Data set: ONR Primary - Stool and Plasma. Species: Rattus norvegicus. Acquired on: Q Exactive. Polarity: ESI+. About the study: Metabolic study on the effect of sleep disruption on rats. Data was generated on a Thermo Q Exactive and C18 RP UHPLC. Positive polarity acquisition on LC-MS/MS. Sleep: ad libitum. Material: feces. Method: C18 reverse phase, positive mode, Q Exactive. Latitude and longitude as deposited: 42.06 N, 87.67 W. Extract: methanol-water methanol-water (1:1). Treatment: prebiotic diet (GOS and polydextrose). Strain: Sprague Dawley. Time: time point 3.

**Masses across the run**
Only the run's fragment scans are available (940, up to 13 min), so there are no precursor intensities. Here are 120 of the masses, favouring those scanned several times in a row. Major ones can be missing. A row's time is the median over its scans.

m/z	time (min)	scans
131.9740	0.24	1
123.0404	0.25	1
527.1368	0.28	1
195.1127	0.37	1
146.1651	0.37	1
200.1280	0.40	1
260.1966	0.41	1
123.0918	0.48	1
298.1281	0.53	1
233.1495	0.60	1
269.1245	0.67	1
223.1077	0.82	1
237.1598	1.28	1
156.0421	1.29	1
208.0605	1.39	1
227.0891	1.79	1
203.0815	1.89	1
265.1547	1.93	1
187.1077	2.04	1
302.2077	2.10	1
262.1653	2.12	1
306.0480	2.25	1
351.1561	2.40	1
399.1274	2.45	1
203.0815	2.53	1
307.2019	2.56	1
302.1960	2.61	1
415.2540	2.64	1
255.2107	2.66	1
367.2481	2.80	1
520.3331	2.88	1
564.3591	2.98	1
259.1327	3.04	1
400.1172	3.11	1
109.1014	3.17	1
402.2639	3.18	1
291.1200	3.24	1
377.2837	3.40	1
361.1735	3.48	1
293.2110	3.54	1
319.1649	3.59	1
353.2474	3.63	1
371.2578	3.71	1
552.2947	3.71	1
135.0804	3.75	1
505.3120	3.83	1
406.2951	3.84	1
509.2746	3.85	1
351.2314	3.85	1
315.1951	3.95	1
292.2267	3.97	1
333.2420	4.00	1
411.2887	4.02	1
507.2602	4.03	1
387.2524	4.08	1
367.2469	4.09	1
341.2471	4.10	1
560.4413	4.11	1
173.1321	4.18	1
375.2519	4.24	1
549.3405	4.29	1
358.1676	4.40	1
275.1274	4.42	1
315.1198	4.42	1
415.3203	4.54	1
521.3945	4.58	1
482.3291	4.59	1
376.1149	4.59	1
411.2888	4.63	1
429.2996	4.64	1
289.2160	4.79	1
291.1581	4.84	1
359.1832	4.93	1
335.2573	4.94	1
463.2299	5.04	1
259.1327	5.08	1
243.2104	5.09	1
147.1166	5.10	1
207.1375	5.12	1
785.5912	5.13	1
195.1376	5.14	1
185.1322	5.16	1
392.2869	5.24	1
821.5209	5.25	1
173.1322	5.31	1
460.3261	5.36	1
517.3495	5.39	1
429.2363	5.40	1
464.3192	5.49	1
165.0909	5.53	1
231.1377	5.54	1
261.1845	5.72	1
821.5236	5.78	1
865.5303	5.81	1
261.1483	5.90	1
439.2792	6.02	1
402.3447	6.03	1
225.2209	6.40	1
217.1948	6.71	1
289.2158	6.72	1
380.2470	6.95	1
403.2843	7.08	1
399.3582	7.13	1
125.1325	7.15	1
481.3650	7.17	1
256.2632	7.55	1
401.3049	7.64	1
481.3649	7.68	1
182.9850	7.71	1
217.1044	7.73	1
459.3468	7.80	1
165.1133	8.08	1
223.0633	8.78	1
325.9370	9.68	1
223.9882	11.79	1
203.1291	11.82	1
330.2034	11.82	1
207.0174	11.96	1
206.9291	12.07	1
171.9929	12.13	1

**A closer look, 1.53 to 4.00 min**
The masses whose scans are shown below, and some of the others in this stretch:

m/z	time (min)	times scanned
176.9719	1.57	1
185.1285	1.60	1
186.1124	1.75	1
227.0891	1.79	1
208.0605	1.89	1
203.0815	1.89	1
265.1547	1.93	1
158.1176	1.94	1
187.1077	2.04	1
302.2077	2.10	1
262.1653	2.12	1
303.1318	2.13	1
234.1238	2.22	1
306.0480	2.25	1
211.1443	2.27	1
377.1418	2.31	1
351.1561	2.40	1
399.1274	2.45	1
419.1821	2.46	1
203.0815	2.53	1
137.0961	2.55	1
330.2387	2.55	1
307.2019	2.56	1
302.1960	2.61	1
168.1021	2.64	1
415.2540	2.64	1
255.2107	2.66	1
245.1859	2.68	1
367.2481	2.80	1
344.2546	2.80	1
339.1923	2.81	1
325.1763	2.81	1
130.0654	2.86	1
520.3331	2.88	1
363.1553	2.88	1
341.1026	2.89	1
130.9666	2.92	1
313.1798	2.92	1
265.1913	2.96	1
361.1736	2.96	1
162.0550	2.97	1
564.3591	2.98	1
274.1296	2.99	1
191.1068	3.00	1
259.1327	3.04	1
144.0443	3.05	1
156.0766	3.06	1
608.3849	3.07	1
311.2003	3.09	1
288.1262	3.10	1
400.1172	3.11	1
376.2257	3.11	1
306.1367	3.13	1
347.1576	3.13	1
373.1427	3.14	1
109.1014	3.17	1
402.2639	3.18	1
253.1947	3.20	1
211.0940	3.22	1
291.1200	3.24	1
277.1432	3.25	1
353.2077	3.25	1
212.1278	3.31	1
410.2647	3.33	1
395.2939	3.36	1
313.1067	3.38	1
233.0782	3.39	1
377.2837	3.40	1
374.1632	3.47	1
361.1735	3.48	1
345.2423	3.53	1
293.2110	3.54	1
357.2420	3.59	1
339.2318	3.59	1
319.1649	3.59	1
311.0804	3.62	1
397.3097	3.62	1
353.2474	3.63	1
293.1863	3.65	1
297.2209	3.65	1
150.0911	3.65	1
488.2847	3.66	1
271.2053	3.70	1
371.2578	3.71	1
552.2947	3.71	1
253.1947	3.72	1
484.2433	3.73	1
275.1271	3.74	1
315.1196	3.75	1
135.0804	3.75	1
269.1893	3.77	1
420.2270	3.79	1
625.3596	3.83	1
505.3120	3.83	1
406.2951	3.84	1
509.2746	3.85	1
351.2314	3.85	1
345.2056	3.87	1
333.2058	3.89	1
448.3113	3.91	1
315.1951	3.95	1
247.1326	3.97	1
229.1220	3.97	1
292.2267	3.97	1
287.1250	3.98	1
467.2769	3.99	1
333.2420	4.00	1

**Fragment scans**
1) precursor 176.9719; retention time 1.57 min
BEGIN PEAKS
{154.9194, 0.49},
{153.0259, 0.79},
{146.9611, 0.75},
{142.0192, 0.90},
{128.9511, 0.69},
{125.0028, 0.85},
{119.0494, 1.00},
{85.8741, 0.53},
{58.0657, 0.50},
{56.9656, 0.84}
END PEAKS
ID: Likely inorganic or metal-containing ion. A better scan would help confirm this.

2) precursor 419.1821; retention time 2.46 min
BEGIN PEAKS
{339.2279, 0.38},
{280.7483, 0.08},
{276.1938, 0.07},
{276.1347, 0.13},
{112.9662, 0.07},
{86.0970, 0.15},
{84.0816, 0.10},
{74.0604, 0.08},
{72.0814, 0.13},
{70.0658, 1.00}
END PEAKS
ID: By mass alone: 86.0970 C5H12N+, 74.0604 C3H8NO+, 72.0814 C4H10N+, 70.0658 C4H8N+. Commonly read as 70.0658 (proline immonium), though other structures fit.

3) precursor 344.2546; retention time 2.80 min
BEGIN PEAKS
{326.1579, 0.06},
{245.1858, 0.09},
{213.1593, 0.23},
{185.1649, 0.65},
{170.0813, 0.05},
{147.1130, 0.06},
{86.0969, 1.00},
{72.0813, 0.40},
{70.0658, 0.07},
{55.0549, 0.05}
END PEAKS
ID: C17H34N3O4+; most likely C17H33N3O4 as [M+H]+. No structure assigned. Likely class: Polypeptides.
Peaks: 245.1858 C12H25N2O3+ | 213.1593 C11H21N2O2+ | 185.1649 C10H21N2O+ | 170.0813 C8H12NO3+ | 147.1130 C6H15N2O2+ | 86.0969 C5H12N+ | 72.0813 C4H10N+ | 70.0658 C4H8N+ | 55.0549 C4H7+
Ranked candidates for C17H33N3O4 [M+H]+: Val-Ile-Ile, CCC(C)C(NC(=O)C(NC(=O)C(N)C(C)C)C(C)CC)C(=O)O, p=0.06 | Val-Ile-Leu, CCC(C)C(NC(=O)C(N)C(C)C)C(=O)NC(CC(C)C)C(=O)O, p=0.04 | Val-Leu-Ile, CCC(C)C(NC(=O)C(CC(C)C)NC(=O)C(N)C(C)C)C(=O)O, p=0.03 | none of these, p=0.87

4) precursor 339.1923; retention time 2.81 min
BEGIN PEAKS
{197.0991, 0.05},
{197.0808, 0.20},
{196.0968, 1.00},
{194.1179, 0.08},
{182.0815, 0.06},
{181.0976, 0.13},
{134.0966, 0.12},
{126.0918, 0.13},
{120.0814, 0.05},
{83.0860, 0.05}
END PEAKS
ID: Candidate ion formulas, none certain: C17H27N2O5+ 0.08. By mass alone: 134.0966 C9H12N+, 126.0918 C7H12NO+, 120.0814 C8H10N+, 83.0860 C6H11+.

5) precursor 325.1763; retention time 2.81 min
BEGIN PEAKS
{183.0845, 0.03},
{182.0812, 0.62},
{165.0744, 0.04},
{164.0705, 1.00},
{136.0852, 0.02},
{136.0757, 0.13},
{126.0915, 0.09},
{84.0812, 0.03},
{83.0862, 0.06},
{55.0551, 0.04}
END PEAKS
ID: Best ion formula, uncertain: C16H25N2O5+. The call may need more than this one scan.
Peaks: 182.0812 C9H12NO3+ | 164.0705 C9H10NO2+ | 136.0757 C8H10NO+ | 126.0915 C7H12NO+ | 83.0862 C6H11+

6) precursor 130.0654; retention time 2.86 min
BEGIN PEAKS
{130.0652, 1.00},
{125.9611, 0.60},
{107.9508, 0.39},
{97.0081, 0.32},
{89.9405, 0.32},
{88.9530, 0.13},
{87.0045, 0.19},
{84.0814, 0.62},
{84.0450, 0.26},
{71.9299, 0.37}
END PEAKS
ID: Best ion formula, uncertain: C9H8N+. Some main peaks are unassigned, so the spectrum may be mixed.

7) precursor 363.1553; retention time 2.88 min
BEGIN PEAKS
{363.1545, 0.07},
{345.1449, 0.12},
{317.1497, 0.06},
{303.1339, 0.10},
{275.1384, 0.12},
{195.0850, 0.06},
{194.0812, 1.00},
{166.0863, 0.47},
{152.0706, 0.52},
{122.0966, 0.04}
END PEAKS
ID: Best ion formula, uncertain: C18H23N2O6+.
Peaks: 363.1545 C18H23N2O6+ precursor | 345.1449 C18H21N2O5+ | 317.1497 C17H21N2O4+ | 303.1339 C16H19N2O4+ | 275.1384 C15H19N2O3+ | 194.0812 C10H12NO3+ | 166.0863 C9H12NO2+ | 152.0706 C8H10NO2+ | 122.0966 C8H12N+

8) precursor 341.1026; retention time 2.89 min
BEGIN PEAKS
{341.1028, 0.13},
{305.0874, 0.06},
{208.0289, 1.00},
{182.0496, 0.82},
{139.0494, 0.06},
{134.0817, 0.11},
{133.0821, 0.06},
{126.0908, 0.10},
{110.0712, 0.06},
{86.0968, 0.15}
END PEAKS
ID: Candidate ion formulas, none certain: C12H17N6O4S+ 0.59. The first would be C12H16N6O4S as [M+H]+. Under C12H17N6O4S+: assigned product ions: 208.0289 C7H6N5OS+, 182.0496 C6H8N5S+, 134.0817 C5H12NO3+, 126.0908 C7H12NO+, 110.0712 C5H8N3+, 86.0968 C5H12N+.

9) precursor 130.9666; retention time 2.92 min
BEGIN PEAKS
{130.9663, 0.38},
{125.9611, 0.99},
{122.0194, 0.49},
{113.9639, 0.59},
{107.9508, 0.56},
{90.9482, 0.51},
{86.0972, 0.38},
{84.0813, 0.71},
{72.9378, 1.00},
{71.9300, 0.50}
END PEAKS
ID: Likely inorganic or metal-containing ion.

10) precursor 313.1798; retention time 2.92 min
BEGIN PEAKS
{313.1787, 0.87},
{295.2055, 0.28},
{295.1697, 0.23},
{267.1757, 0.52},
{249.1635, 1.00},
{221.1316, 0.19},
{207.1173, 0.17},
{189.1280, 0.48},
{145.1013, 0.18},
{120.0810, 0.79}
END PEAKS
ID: Losses from the precursor: H2O to 295.1697, CH2O2 to 267.1757, CH2O2 + H2O to 249.1635. By mass alone: 145.1013 C11H13+, 120.0810 C8H10N+. Commonly read as 120.0810 (phenylalanine immonium), though other structures fit.

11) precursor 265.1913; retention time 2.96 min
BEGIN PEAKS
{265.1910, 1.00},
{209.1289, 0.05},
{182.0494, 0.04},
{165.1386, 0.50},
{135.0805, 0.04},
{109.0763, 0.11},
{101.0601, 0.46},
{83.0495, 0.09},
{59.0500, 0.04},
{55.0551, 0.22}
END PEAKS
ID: Best ion formula, uncertain: C15H25N2O2+.
Peaks: 265.1910 C15H25N2O2+ precursor | 209.1289 C11H17N2O2+ | 165.1386 C10H17N2+ | 135.0805 C9H11O+ | 109.0763 C6H9N2+ | 101.0601 C5H9O2+ | 83.0495 C5H7O+ | 59.0500 C3H7O+ | 55.0551 C4H7+

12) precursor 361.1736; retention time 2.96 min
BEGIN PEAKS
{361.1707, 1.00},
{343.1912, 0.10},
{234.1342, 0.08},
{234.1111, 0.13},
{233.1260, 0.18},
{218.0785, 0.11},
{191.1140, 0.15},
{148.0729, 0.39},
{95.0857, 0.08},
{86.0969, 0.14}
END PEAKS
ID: By mass alone: 95.0857 C7H11+, 86.0969 C5H12N+. Commonly read as 86.0969 (leucine or isoleucine immonium), though other structures fit.

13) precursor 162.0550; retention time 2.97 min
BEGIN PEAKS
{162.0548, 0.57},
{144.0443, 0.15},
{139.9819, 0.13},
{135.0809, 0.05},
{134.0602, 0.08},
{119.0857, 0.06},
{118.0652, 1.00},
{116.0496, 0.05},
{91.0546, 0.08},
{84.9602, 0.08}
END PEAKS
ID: Tentatively Indole-3-carboxylic acid, O=C(O)c1c[nH]c2ccccc12 or a related isomer (C9H7NO2, [M+H]+).
Peaks: 162.0548 C9H8NO2+ precursor | 144.0443 C9H6NO+ | 134.0602 C8H8NO+ | 118.0652 C8H8N+ | 116.0496 C8H6N+ | 91.0546 C7H7+

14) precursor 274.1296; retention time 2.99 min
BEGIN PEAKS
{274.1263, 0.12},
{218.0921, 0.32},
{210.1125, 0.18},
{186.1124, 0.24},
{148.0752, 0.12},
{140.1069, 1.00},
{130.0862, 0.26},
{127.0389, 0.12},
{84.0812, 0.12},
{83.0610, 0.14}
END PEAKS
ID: Candidate ion formulas, none certain: C13H16N5O2+ 0.64. The first would be C13H15N5O2 as [M+H]+. Under C13H16N5O2+: fragments: 218.0921 C11H12N3O2+, 148.0752 C9H10NO+, 130.0862 C6H12NO2+, 84.0812 C5H10N+, 83.0610 C4H7N2+.

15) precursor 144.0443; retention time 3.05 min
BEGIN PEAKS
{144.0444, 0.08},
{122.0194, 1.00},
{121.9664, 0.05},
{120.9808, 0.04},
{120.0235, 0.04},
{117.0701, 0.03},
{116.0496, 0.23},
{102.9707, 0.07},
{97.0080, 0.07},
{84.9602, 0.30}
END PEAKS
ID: Comes out with scan 13, and the two masses fit one molecule, C9H7NO2, as [M+H]+ there and [M+H-H2O]+ here. So this ion is probably C9H6NO+.

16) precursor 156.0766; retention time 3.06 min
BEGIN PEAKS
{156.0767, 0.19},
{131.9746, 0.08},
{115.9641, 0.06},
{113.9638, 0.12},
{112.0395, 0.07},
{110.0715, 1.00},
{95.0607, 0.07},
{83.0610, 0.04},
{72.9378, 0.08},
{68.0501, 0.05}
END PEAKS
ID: [M+H]+ of C6H9N3O2; best candidate, uncertain: histidine, NC(Cc1c[nH]cn1)C(=O)O.
Peaks: 156.0767 C6H10N3O2+ precursor | 112.0395 C5H6NO2+ | 110.0715 C5H8N3+ | 95.0607 C5H7N2+ | 83.0610 C4H7N2+ | 68.0501 C4H6N+
Ranked candidates for C6H9N3O2 [M+H]+: histidine, NC(Cc1c[nH]cn1)C(=O)O, p=0.52 | none of these, p=0.48

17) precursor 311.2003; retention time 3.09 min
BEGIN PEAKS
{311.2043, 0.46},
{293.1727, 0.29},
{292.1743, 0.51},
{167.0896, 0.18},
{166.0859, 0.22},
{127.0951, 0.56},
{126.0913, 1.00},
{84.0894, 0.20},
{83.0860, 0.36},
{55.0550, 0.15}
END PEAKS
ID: Best ion formula, uncertain: C21H27O2+. A better scan would help confirm this. Some main peaks are unassigned, so the spectrum may be mixed.

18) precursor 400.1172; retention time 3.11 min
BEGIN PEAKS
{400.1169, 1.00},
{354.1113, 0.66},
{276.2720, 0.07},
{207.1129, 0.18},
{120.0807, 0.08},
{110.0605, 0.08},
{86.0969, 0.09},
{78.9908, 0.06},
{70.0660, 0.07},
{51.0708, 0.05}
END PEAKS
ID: Best ion formula, uncertain: C24H18NO5+. A better scan would help confirm this.

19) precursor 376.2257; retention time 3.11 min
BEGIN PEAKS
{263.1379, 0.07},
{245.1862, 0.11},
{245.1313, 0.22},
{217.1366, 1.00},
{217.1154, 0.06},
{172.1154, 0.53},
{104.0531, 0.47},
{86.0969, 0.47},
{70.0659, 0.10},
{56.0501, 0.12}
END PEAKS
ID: C17H34N3O4S+; most likely C17H33N3O4S as [M+H]+. No structure assigned. A better scan would help confirm this.
Peaks: 245.1862 C12H25N2O3+ | 245.1313 C11H21N2O2S+ | 217.1366 C10H21N2OS+ | 172.1154 C9H18NS+ | 104.0531 C4H10NS+ | 86.0969 C5H12N+ | 70.0659 C4H8N+ | 56.0501 C3H6N+

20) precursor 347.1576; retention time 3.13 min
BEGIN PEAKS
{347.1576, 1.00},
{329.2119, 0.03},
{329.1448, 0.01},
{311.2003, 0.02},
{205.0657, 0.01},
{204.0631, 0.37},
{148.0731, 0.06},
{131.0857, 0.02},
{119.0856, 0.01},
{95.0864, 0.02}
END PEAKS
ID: Candidate ion formulas, none certain: C16H24N2NaO5+ 0.23. By mass alone: 131.0857 C10H11+.

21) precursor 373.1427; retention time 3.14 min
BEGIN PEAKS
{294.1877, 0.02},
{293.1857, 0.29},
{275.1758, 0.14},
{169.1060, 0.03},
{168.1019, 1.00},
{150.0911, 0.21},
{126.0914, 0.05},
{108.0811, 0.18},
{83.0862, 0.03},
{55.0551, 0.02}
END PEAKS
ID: Candidate ion formulas, none certain: C16H25N2O6S+ 0.64. The first would be C16H24N2O6S as [M+H]+. Under C16H25N2O6S+: peaks explained: 293.1857 C16H25N2O3+, 275.1758 C16H23N2O2+, 168.1019 C9H14NO2+, 150.0911 C9H12NO+, 126.0914 C7H12NO+, 108.0811 C7H10N+. Losses from the precursor: SO3 to 293.1857.

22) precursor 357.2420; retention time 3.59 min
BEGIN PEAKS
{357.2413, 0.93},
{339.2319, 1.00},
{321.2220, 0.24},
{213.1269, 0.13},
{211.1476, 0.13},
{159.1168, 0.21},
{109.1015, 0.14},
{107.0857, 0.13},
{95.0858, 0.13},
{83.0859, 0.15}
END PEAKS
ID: Ion formula C23H33O3+; adduct and structure open.
Peaks: 357.2413 C23H33O3+ precursor | 339.2319 C23H31O2+ | 321.2220 C23H29O+ | 213.1269 C15H17O+ | 211.1476 C16H19+ | 159.1168 C12H15+ | 109.1015 C8H13+ | 107.0857 C8H11+ | 95.0858 C7H11+ | 83.0859 C6H11+
Ranked candidates: CC(CC(=O)O)C1CCC2C3C(=O)CC4CC(O)CCC4(C)C3CC(O)C12C as [M+H-2H2O]+, p=0.22 | Digitoxigenin, CC12CCC(O)CC1CCC1C2CCC2(C)C(C3=CC(=O)OC3)CCC12O as [M+H-H2O]+, p=0.08 | CC(CCC(=O)O)C1CCC2C3C(O)CC4CC(O)CCC4(C)C3CC3OC312 as [M+H-2H2O]+, p=0.06 | none of these, p=0.64

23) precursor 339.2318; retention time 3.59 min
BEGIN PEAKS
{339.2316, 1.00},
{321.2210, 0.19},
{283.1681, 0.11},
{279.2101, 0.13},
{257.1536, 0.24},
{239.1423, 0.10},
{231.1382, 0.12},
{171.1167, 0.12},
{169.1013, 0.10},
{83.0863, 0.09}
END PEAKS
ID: The ion is best explained as C23H31O2+.
Peaks: 339.2316 C23H31O2+ precursor | 321.2210 C23H29O+ | 279.2101 C21H27+ | 257.1536 C17H21O2+ | 231.1382 C15H19O2+ | 171.1167 C13H15+ | 169.1013 C13H13+ | 83.0863 C6H11+

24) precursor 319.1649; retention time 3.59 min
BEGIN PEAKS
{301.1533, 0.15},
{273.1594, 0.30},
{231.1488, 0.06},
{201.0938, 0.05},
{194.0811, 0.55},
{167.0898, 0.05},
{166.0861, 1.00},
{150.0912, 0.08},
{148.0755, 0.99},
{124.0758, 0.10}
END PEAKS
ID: C17H23N2O4+; most likely C17H22N2O4 as [M+H]+. No structure assigned.
Peaks: 273.1594 C16H21N2O2+ | 231.1488 C14H19N2O+ | 194.0811 C10H12NO3+ | 166.0861 C9H12NO2+ | 150.0912 C9H12NO+ | 148.0755 C9H10NO+ | 124.0758 C7H10NO+

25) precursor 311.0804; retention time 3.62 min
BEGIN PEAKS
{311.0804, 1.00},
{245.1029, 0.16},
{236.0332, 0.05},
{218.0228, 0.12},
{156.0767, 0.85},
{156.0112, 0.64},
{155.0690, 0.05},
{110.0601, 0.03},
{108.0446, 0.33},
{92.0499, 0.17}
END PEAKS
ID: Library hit: Sulfadimethoxine; C12H14N4O4S; [M+H]+; COc1cc(NS(=O)(=O)c2ccc(N)cc2)nc(OC)n1. Ambiguous: Sulfadoxine (COc1ncnc(NS(=O)(=O)c2ccc(N)cc2)c1OC) fits too.
Peaks: 311.0804 C12H15N4O4S+ precursor | 245.1029 C12H13N4O2+ | 218.0228 C6H8N3O4S+ | 156.0767 C6H10N3O2+ | 156.0112 C6H6NO2S+ | 110.0601 C6H8NO+ | 108.0446 C6H6NO+ | 92.0499 C6H6N+

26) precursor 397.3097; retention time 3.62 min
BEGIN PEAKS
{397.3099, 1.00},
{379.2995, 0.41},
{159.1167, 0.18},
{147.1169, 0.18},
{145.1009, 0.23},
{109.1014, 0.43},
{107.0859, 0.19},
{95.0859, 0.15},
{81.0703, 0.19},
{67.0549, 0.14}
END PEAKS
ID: Ion formula C27H41O2+; adduct and structure open. Likely class: Steroids and steroid derivatives.
Peaks: 397.3099 C27H41O2+ precursor | 379.2995 C27H39O+ | 159.1167 C12H15+ | 147.1169 C11H15+ | 145.1009 C11H13+ | 109.1014 C8H13+ | 107.0859 C8H11+ | 95.0859 C7H11+ | 81.0703 C6H9+ | 67.0549 C5H7+

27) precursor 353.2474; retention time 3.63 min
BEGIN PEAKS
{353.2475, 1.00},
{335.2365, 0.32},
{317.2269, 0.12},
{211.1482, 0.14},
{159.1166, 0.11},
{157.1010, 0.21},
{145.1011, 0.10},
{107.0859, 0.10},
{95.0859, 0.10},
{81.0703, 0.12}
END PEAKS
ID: Ion formula C24H33O2+; adduct and structure open.
Peaks: 353.2475 C24H33O2+ precursor | 335.2365 C24H31O+ | 317.2269 C24H29+ | 211.1482 C16H19+ | 159.1166 C12H15+ | 157.1010 C12H13+ | 145.1011 C11H13+ | 107.0859 C8H11+ | 95.0859 C7H11+ | 81.0703 C6H9+

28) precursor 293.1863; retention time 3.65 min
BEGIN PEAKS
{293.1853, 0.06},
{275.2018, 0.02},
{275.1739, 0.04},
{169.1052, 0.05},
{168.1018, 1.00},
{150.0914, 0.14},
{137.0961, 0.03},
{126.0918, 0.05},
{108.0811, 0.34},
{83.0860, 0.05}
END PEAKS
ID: Ion formula C16H25N2O3+; adduct and structure open.
Peaks: 293.1853 C16H25N2O3+ precursor | 168.1018 C9H14NO2+ | 150.0914 C9H12NO+ | 126.0918 C7H12NO+ | 108.0811 C7H10N+ | 83.0860 C6H11+

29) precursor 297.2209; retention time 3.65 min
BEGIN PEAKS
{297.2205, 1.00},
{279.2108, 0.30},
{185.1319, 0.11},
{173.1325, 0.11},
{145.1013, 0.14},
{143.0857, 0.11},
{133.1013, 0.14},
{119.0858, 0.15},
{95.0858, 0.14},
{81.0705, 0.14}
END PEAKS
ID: Best ion formula, uncertain: C21H29O+.
Peaks: 297.2205 C21H29O+ precursor | 279.2108 C21H27+ | 185.1319 C14H17+ | 173.1325 C13H17+ | 145.1013 C11H13+ | 143.0857 C11H11+ | 133.1013 C10H13+ | 119.0858 C9H11+ | 95.0858 C7H11+ | 81.0705 C6H9+

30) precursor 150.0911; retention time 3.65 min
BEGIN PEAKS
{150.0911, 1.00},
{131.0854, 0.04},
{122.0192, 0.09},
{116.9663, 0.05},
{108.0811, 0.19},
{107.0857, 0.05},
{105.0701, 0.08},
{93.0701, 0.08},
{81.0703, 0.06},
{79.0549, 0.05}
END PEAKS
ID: Ion formula C9H12NO+; adduct and structure open.
Peaks: 150.0911 C9H12NO+ precursor | 108.0811 C7H10N+ | 107.0857 C8H11+ | 105.0701 C8H9+ | 93.0701 C7H9+ | 81.0703 C6H9+ | 79.0549 C6H7+

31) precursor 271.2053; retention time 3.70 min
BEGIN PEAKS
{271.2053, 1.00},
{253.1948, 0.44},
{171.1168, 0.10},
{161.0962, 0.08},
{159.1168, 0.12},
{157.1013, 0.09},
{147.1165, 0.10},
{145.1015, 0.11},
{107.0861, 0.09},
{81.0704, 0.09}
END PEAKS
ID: Ion formula C19H27O+; adduct and structure open. Likely class: Steroids and steroid derivatives.
Peaks: 271.2053 C19H27O+ precursor | 253.1948 C19H25+ | 171.1168 C13H15+ | 161.0962 C11H13O+ | 159.1168 C12H15+ | 157.1013 C12H13+ | 147.1165 C11H15+ | 145.1015 C11H13+ | 107.0861 C8H11+ | 81.0704 C6H9+

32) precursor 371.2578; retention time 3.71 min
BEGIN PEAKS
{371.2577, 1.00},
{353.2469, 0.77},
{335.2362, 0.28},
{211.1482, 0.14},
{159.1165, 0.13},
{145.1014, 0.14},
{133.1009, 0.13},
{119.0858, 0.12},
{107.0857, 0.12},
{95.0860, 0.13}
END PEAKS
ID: Ion formula C24H35O3+; adduct and structure open.
Peaks: 371.2577 C24H35O3+ precursor | 353.2469 C24H33O2+ | 335.2362 C24H31O+ | 211.1482 C16H19+ | 159.1165 C12H15+ | 145.1014 C11H13+ | 133.1009 C10H13+ | 119.0858 C9H11+ | 107.0857 C8H11+ | 95.0860 C7H11+

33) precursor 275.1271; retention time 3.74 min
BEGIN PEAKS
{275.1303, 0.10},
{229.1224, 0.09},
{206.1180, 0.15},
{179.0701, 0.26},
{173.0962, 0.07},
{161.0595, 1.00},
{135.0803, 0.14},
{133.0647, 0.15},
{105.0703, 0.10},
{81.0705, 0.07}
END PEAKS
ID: Ion formula C16H19O4+; adduct and structure open.
Peaks: 275.1303 C16H19O4+ precursor | 229.1224 C15H17O2+ | 179.0701 C10H11O3+ | 173.0962 C12H13O+ | 161.0595 C10H9O2+ | 135.0803 C9H11O+ | 133.0647 C9H9O+ | 105.0703 C8H9+ | 81.0705 C6H9+

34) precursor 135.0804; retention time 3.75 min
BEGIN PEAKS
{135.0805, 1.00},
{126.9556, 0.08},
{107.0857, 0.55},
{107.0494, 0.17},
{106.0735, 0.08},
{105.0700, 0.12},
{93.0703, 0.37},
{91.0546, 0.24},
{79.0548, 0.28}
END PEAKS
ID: Ion formula C9H11O+; adduct and structure open.
Peaks: 135.0805 C9H11O+ precursor | 107.0857 C8H11+ | 107.0494 C7H7O+ | 105.0700 C8H9+ | 93.0703 C7H9+ | 91.0546 C7H7+ | 79.0548 C6H7+

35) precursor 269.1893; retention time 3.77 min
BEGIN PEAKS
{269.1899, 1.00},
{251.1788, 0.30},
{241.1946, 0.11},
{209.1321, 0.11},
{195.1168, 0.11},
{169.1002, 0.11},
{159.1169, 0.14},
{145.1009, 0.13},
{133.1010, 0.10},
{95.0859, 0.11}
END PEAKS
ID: Ion formula C19H25O+; adduct and structure open.
Peaks: 269.1899 C19H25O+ precursor | 251.1788 C19H23+ | 241.1946 C18H25+ | 209.1321 C16H17+ | 195.1168 C15H15+ | 159.1169 C12H15+ | 145.1009 C11H13+ | 133.1010 C10H13+ | 95.0859 C7H11+

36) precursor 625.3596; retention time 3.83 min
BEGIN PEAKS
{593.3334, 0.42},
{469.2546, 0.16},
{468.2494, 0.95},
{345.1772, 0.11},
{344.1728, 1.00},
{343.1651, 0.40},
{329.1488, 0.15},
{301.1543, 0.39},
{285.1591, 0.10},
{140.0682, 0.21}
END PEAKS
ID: C34H49N4O7+; most likely C34H48N4O7 as [M+H]+. No structure assigned.
Peaks: 593.3334 C33H45N4O6+ | 468.2494 C26H34N3O5+ | 344.1728 C19H24N2O4+• | 343.1651 C19H23N2O4+ | 329.1488 C18H21N2O4+ | 301.1543 C17H21N2O3+ | 285.1591 C17H21N2O2+

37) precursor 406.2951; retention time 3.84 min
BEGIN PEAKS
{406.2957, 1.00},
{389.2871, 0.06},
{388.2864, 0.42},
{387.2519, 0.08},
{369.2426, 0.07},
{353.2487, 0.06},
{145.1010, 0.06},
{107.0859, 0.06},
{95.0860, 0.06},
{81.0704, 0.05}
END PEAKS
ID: Ion formula C24H40NO4+; adduct and structure open.
Peaks: 406.2957 C24H40NO4+ precursor | 388.2864 C24H38NO3+ | 353.2487 C24H33O2+ | 145.1010 C11H13+ | 107.0859 C8H11+ | 95.0860 C7H11+ | 81.0704 C6H9+

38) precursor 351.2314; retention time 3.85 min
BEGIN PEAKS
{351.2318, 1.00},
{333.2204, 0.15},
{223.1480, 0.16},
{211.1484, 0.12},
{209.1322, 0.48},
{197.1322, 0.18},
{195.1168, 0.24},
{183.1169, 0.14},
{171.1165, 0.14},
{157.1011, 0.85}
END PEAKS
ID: Ion formula C24H31O2+; adduct and structure open.
Peaks: 351.2318 C24H31O2+ precursor | 223.1480 C17H19+ | 211.1484 C16H19+ | 209.1322 C16H17+ | 197.1322 C15H17+ | 195.1168 C15H15+ | 183.1169 C14H15+ | 171.1165 C13H15+ | 157.1011 C12H13+

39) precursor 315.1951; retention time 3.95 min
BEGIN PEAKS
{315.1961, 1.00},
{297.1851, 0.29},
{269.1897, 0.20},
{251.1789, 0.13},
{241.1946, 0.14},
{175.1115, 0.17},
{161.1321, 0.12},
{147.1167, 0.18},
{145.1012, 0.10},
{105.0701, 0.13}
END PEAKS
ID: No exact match. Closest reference: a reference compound, C=C1CCC2C(C)(C(=O)O)CCCC2(C)C1CCC(=CCO)CO ([M+H-H2O]+ 319.2268), shifted by -4.0313 (-H4). (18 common, 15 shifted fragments) That gives C20H27O3+. The formula is firmer than the structure.
Peaks: 315.1961 C20H27O3+ precursor | 297.1851 C20H25O2+ | 269.1897 C19H25O+ | 251.1789 C19H23+ | 161.1321 C12H17+ | 147.1167 C11H15+ | 145.1012 C11H13+ | 105.0701 C8H9+

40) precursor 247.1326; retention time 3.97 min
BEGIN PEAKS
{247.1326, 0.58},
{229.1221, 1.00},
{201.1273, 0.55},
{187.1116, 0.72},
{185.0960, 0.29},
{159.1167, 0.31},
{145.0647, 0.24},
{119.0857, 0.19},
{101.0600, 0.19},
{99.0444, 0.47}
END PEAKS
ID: Ion formula C15H19O3+; adduct and structure open.
Peaks: 247.1326 C15H19O3+ precursor | 229.1221 C15H17O2+ | 201.1273 C14H17O+ | 187.1116 C13H15O+ | 185.0960 C13H13O+ | 159.1167 C12H15+ | 145.0647 C10H9O+ | 119.0857 C9H11+ | 101.0600 C5H9O2+ | 99.0444 C5H7O2+

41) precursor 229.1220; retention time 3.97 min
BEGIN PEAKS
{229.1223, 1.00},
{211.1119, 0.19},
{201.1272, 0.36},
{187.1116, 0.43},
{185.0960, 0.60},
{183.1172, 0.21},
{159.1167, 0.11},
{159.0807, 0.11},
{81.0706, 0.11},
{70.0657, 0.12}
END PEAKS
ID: The ion is best explained as C15H17O2+.
Peaks: 229.1223 C15H17O2+ precursor | 211.1119 C15H15O+ | 201.1272 C14H17O+ | 187.1116 C13H15O+ | 185.0960 C13H13O+ | 183.1172 C14H15+ | 159.1167 C12H15+ | 159.0807 C11H11O+ | 81.0706 C6H9+

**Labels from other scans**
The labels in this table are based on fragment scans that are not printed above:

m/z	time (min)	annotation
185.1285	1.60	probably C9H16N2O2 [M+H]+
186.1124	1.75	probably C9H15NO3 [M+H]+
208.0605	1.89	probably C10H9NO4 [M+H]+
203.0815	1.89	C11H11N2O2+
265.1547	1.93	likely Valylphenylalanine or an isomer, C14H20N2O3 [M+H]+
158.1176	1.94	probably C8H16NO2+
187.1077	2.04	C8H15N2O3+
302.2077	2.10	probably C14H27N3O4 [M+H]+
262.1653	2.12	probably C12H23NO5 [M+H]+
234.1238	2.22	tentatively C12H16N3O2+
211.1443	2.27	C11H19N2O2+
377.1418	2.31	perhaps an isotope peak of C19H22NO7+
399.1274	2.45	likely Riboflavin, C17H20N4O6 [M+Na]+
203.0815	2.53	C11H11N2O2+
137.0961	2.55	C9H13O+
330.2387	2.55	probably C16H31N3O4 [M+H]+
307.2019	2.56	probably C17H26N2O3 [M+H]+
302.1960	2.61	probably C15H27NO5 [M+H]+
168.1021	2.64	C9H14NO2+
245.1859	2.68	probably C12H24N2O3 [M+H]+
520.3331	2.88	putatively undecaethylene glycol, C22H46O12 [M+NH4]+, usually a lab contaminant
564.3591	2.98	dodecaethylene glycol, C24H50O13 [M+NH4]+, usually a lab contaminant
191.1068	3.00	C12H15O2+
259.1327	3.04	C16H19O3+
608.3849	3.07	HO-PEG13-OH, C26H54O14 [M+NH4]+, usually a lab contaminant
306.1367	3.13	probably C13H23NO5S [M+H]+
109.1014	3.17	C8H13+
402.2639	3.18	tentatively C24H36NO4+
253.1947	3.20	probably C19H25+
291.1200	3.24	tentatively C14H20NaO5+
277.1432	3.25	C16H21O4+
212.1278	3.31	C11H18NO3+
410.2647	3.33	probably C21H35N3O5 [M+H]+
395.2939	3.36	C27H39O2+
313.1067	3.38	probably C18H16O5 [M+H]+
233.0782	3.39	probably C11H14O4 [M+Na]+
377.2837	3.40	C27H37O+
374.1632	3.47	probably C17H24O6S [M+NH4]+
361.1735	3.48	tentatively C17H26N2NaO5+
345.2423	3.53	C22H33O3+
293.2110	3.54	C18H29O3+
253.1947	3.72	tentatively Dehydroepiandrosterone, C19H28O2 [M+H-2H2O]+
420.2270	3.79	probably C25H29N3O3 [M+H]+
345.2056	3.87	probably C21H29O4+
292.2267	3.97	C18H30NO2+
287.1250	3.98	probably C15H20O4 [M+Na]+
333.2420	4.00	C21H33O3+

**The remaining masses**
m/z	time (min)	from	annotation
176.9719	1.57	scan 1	probably an inorganic or metal-containing ion
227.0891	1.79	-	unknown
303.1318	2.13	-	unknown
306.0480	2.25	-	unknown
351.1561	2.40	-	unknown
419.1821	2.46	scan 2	unknown
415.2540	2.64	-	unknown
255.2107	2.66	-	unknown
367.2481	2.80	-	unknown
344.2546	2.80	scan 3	probably C17H33N3O4 [M+H]+
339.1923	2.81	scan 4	unknown
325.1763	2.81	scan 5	tentatively C16H25N2O5+
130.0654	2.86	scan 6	tentatively C9H8N+ (the spectrum may be mixed)
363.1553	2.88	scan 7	tentatively C18H23N2O6+
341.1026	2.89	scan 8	unknown
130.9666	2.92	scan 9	probably an inorganic or metal-containing ion
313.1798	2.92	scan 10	unknown
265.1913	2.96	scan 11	tentatively C15H25N2O2+
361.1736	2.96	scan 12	unknown
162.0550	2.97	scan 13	tentatively Indole-3-carboxylic acid or an isomer, C9H7NO2 [M+H]+
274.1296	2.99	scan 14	unknown
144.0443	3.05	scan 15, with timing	probably [M+H-H2O]+ of the molecule that gives 162.0550 (tentatively Indole-3-carboxylic acid or an isomer)
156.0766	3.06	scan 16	tentatively histidine, C6H9N3O2 [M+H]+
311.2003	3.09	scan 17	tentatively C21H27O2+ (the spectrum may be mixed)
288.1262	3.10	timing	probably [M+H-H2O]+ of the molecule that gives 306.1367 (C13H23NO5S)
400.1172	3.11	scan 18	tentatively C24H18NO5+
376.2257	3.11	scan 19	probably C17H33N3O4S [M+H]+
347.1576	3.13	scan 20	unknown
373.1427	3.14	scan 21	unknown
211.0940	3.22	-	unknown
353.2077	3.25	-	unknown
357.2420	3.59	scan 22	C23H33O3+
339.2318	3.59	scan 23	C23H31O2+
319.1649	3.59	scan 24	probably C17H22N2O4 [M+H]+
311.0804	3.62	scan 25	putatively Sulfadimethoxine or an isomer, C12H14N4O4S [M+H]+, often an added standard
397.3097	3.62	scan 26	C27H41O2+
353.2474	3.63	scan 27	C24H33O2+
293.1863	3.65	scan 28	C16H25N2O3+
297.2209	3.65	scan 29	tentatively C21H29O+
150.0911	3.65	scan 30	C9H12NO+
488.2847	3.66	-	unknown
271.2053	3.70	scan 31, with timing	probably [M+H-H2O]+ of the molecule that gives 253.1947 (tentatively Dehydroepiandrosterone)
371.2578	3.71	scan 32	C24H35O3+
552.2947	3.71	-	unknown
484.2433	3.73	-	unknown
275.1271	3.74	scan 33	C16H19O4+
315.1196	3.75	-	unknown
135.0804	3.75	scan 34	C9H11O+
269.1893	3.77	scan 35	C19H25O+
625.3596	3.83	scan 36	probably C34H48N4O7 [M+H]+
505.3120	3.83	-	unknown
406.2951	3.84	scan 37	C24H40NO4+
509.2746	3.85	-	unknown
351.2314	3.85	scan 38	C24H31O2+
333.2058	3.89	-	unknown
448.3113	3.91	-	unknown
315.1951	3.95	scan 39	C20H27O3+
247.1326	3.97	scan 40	C15H19O3+
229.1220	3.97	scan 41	C15H17O2+
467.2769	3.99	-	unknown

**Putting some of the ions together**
- At 2.97 min, 2 masses probably come from one molecule, tentatively Indole-3-carboxylic acid or an isomer (C9H7NO2): 162.0550 [M+H]+ and 144.0443 [M+H-H2O]+.
- At 3.13 min, 2 masses probably come from one molecule, C13H23NO5S: 306.1367 [M+H]+ and 288.1262 [M+H-H2O]+.
- At 3.72 min, 2 masses probably come from one molecule, tentatively Dehydroepiandrosterone (C19H28O2): 253.1947 [M+H-2H2O]+ and 271.2053 [M+H-H2O]+.